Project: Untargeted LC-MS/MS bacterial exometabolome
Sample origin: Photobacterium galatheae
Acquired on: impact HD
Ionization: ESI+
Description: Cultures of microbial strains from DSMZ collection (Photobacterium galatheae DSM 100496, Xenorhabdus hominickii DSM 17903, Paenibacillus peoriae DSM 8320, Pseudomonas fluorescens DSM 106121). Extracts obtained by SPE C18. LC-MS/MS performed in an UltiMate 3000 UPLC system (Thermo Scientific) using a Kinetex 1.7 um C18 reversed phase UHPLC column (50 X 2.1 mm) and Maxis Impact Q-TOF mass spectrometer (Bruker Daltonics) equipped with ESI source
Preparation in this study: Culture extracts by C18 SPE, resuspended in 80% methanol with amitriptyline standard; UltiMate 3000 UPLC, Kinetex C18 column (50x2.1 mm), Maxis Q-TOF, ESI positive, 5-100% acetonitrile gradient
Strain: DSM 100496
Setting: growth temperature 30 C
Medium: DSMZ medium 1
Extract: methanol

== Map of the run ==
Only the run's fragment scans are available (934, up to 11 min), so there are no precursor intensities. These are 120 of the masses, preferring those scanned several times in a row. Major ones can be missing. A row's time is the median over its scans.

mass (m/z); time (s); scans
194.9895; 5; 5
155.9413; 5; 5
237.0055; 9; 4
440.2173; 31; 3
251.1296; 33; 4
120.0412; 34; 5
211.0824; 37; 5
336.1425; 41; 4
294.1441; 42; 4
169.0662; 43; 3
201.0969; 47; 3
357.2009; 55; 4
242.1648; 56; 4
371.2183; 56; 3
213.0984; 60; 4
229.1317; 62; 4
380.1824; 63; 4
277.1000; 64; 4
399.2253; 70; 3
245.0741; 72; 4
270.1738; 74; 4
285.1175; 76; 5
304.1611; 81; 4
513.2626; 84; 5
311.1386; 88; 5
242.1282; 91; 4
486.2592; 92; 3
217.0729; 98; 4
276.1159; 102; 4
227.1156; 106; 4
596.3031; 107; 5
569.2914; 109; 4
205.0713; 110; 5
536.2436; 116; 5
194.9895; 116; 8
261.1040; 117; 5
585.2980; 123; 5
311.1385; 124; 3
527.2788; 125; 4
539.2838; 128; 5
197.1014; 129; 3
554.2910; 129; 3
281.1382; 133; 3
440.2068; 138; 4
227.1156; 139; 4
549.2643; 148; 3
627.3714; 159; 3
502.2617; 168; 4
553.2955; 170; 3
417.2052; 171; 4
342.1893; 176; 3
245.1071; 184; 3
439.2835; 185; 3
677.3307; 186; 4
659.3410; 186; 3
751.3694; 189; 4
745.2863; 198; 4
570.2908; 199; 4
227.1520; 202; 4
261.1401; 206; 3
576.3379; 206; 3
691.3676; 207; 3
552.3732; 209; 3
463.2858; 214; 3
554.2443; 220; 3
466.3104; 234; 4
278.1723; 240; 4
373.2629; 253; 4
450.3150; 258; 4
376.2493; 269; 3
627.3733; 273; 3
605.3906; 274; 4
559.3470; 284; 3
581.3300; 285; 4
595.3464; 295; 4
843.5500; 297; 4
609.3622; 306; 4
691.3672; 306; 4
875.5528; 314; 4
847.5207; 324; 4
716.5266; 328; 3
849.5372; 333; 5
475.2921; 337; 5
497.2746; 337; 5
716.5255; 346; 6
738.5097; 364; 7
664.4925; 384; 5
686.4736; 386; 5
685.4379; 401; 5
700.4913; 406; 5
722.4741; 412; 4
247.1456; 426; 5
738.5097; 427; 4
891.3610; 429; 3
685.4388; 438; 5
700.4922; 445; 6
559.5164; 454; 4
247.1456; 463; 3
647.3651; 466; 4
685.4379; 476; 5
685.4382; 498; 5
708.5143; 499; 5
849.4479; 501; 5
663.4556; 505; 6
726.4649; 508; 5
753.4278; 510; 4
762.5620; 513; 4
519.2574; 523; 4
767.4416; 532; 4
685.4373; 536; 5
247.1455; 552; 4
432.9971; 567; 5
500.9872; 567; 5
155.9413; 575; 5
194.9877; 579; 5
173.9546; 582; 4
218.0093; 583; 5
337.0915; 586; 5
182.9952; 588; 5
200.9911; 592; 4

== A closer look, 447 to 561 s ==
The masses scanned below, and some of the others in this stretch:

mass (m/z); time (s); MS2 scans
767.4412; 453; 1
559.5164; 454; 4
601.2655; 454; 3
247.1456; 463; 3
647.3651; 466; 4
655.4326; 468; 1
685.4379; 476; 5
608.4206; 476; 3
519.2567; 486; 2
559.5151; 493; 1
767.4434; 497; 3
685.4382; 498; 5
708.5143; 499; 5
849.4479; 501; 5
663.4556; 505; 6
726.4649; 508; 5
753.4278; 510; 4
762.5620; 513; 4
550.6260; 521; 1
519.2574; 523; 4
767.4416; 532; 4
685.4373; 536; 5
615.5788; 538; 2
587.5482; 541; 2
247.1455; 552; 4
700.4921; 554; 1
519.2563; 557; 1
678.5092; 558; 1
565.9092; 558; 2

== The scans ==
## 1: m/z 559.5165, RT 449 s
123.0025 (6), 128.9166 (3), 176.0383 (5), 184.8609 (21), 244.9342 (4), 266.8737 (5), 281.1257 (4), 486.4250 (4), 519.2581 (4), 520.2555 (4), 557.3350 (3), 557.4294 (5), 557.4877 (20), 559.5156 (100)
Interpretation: Likely inorganic or metal-containing ion. A better scan would help confirm this. (p = 0.76)

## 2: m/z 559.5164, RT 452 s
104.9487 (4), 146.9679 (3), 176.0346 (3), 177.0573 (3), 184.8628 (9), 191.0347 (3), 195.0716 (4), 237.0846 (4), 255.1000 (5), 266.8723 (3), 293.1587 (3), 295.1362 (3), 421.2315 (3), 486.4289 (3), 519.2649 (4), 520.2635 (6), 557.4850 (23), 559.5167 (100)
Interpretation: Likely inorganic or metal-containing ion. A better scan would help confirm this. (p = 0.78)

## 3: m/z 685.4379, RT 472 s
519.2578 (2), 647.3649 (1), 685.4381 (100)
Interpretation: Ion formula probably C42H63NaO4P+. This ion alone may not settle the call.

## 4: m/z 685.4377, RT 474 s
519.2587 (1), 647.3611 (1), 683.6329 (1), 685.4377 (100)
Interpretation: Ion formula probably C42H63NaO4P+. This ion alone may not settle the call.

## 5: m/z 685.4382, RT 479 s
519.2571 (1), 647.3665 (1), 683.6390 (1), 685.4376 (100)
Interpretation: Ion formula probably C42H63NaO4P+. This ion alone may not settle the call.

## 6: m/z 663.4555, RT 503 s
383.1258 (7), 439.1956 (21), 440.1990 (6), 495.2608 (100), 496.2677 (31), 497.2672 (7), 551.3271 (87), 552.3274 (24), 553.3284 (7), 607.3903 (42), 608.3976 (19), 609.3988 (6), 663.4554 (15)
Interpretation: [M+H]+ of C42H63O4P, probably Tris(2,4-di-tert-butylphenyl)phosphate, CC(C)(C)c1ccc(OP(=O)(Oc2ccc(C(C)(C)C)cc2C(C)(C)C)Oc2ccc(C(C)(C)C)cc2C(C)(C)C)c(C(C)(C)C)c1. Some main peaks are unassigned, so the spectrum may be mixed.

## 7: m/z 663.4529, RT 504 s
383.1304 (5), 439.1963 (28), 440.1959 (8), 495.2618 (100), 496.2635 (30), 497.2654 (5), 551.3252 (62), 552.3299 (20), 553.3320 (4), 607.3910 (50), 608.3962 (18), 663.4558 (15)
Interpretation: [M+H]+ of C42H63O4P, probably Tris(2,4-di-tert-butylphenyl)phosphate, CC(C)(C)c1ccc(OP(=O)(Oc2ccc(C(C)(C)C)cc2C(C)(C)C)Oc2ccc(C(C)(C)C)cc2C(C)(C)C)c(C(C)(C)C)c1. (p = 0.83).
Candidates for C42H63O4P [M+H]+, with the chance of each: 83% Tris(2,4-di-tert-butylphenyl)phosphate, CC(C)(C)c1ccc(OP(=O)(Oc2ccc(C(C)(C)C)cc2C(C)(C)C)Oc2ccc(C(C)(C)C)cc2C(C)(C)C)c(C(C)(C)C)c1; 17% something else
Peaks: 495.2618: C30H40O4P+; 551.3252: C34H48O4P+; 607.3910: C38H56O4P+ loss of C4H8; 663.4558: C42H64O4P+ (precursor)

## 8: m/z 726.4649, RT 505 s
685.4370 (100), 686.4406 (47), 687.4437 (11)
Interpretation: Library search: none. Candidate ion formulas, none certain: C35H68NO14+, score 0.09.

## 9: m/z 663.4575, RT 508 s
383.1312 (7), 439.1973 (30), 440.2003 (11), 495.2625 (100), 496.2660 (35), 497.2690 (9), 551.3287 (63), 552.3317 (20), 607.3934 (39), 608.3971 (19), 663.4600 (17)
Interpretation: [M+H]+ of C42H63O4P, probably Tris(2,4-di-tert-butylphenyl)phosphate, CC(C)(C)c1ccc(OP(=O)(Oc2ccc(C(C)(C)C)cc2C(C)(C)C)Oc2ccc(C(C)(C)C)cc2C(C)(C)C)c(C(C)(C)C)c1. (p = 0.84). Likely class: Organic phosphoric acids and derivatives.
Candidates for C42H63O4P [M+H]+, with the chance of each: 84% Tris(2,4-di-tert-butylphenyl)phosphate, CC(C)(C)c1ccc(OP(=O)(Oc2ccc(C(C)(C)C)cc2C(C)(C)C)Oc2ccc(C(C)(C)C)cc2C(C)(C)C)c(C(C)(C)C)c1; 16% something else
Peaks: 495.2625: C30H40O4P+; 551.3287: C34H48O4P+; 607.3934: C38H56O4P+ loss of C4H8; 663.4600: C42H64O4P+ (precursor)

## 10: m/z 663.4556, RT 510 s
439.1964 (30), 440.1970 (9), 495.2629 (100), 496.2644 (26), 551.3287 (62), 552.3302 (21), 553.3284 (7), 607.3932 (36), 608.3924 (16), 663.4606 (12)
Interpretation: [M+H]+ of C42H63O4P, probably Tris(2,4-di-tert-butylphenyl)phosphate, CC(C)(C)c1ccc(OP(=O)(Oc2ccc(C(C)(C)C)cc2C(C)(C)C)Oc2ccc(C(C)(C)C)cc2C(C)(C)C)c(C(C)(C)C)c1. (p = 0.84). Likely class: Organic phosphoric acids and derivatives.
Candidates for C42H63O4P [M+H]+, with the chance of each: 84% Tris(2,4-di-tert-butylphenyl)phosphate, CC(C)(C)c1ccc(OP(=O)(Oc2ccc(C(C)(C)C)cc2C(C)(C)C)Oc2ccc(C(C)(C)C)cc2C(C)(C)C)c(C(C)(C)C)c1; 16% something else
Peaks: 495.2629: C30H40O4P+; 551.3287: C34H48O4P+; 607.3932: C38H56O4P+ loss of C4H8; 663.4606: C42H64O4P+ (precursor)

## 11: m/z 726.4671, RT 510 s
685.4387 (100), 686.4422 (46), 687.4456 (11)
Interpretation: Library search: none. Candidate ion formulas, none certain: C35H68NO14+, score 0.09.

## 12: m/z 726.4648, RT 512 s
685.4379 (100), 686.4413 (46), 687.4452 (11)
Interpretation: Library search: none. Candidate ion formulas, none certain: C35H68NO14+, score 0.09.

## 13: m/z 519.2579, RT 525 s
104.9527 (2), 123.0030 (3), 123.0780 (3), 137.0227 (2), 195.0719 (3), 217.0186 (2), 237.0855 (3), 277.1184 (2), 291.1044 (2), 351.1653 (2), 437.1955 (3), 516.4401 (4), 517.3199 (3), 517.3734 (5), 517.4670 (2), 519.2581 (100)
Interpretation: Ion formula probably C27H34F3N4O3+. (p = 0.60).
Peaks: 137.0227: C7H5O3+; 195.0719: C10H9F2N2+; 237.0855: C9H12F3N2O2+; 277.1184: C17H16F3+; 437.1955: C25H24F3N4+; 519.2581: C27H34F3N4O3+ (precursor)

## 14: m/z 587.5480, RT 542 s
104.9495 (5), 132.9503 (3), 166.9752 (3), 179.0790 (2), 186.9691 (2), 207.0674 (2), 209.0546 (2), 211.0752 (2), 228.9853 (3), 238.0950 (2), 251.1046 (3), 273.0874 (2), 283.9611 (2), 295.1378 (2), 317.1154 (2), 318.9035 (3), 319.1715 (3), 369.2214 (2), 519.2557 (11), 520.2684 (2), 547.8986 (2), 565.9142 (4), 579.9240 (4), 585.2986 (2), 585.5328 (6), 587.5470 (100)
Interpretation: Likely inorganic or metal-containing ion. A better scan would help confirm this. (p = 0.78)

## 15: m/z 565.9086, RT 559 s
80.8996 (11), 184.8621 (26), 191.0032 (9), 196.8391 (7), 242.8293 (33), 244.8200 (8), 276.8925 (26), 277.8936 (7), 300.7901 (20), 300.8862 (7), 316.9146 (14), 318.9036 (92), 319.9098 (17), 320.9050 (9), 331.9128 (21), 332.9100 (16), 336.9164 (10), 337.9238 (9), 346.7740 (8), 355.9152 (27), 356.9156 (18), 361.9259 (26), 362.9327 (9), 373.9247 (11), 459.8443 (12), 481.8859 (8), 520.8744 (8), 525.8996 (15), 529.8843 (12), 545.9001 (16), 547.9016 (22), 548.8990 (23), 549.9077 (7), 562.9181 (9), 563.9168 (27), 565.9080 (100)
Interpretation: Likely inorganic or metal-containing ion. (p = 0.80)

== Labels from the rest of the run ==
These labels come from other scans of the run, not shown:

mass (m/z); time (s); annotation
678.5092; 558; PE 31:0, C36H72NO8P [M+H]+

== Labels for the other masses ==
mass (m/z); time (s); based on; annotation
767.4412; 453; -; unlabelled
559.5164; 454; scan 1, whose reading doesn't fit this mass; unlabelled
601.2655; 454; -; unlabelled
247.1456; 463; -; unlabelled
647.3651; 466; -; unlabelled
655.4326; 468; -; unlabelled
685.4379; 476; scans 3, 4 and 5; tentatively C42H63NaO4P+
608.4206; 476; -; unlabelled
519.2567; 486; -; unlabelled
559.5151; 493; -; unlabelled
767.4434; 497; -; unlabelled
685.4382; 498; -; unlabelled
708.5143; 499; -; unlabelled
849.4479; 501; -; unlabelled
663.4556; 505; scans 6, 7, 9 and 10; likely Tris(2,4-di-tert-butylphenyl)phosphate, C42H63O4P [M+H]+ (the spectrum may be mixed), usually a lab contaminant
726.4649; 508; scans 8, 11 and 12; unlabelled
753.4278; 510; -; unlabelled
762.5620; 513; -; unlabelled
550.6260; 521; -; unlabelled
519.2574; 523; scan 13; tentatively C27H34F3N4O3+
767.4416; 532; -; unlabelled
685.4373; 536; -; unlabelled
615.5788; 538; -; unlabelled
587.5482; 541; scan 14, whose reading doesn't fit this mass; unlabelled
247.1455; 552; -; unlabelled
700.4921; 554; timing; probably [M+Na]+ of the molecule that gives 678.5092 (PE 31:0)
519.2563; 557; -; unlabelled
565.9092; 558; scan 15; probably an inorganic or metal-containing ion

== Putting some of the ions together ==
- At 558 s, 2 masses probably come from one molecule, PE 31:0 (C36H72NO8P): 678.5092 [M+H]+ and 700.4921 [M+Na]+.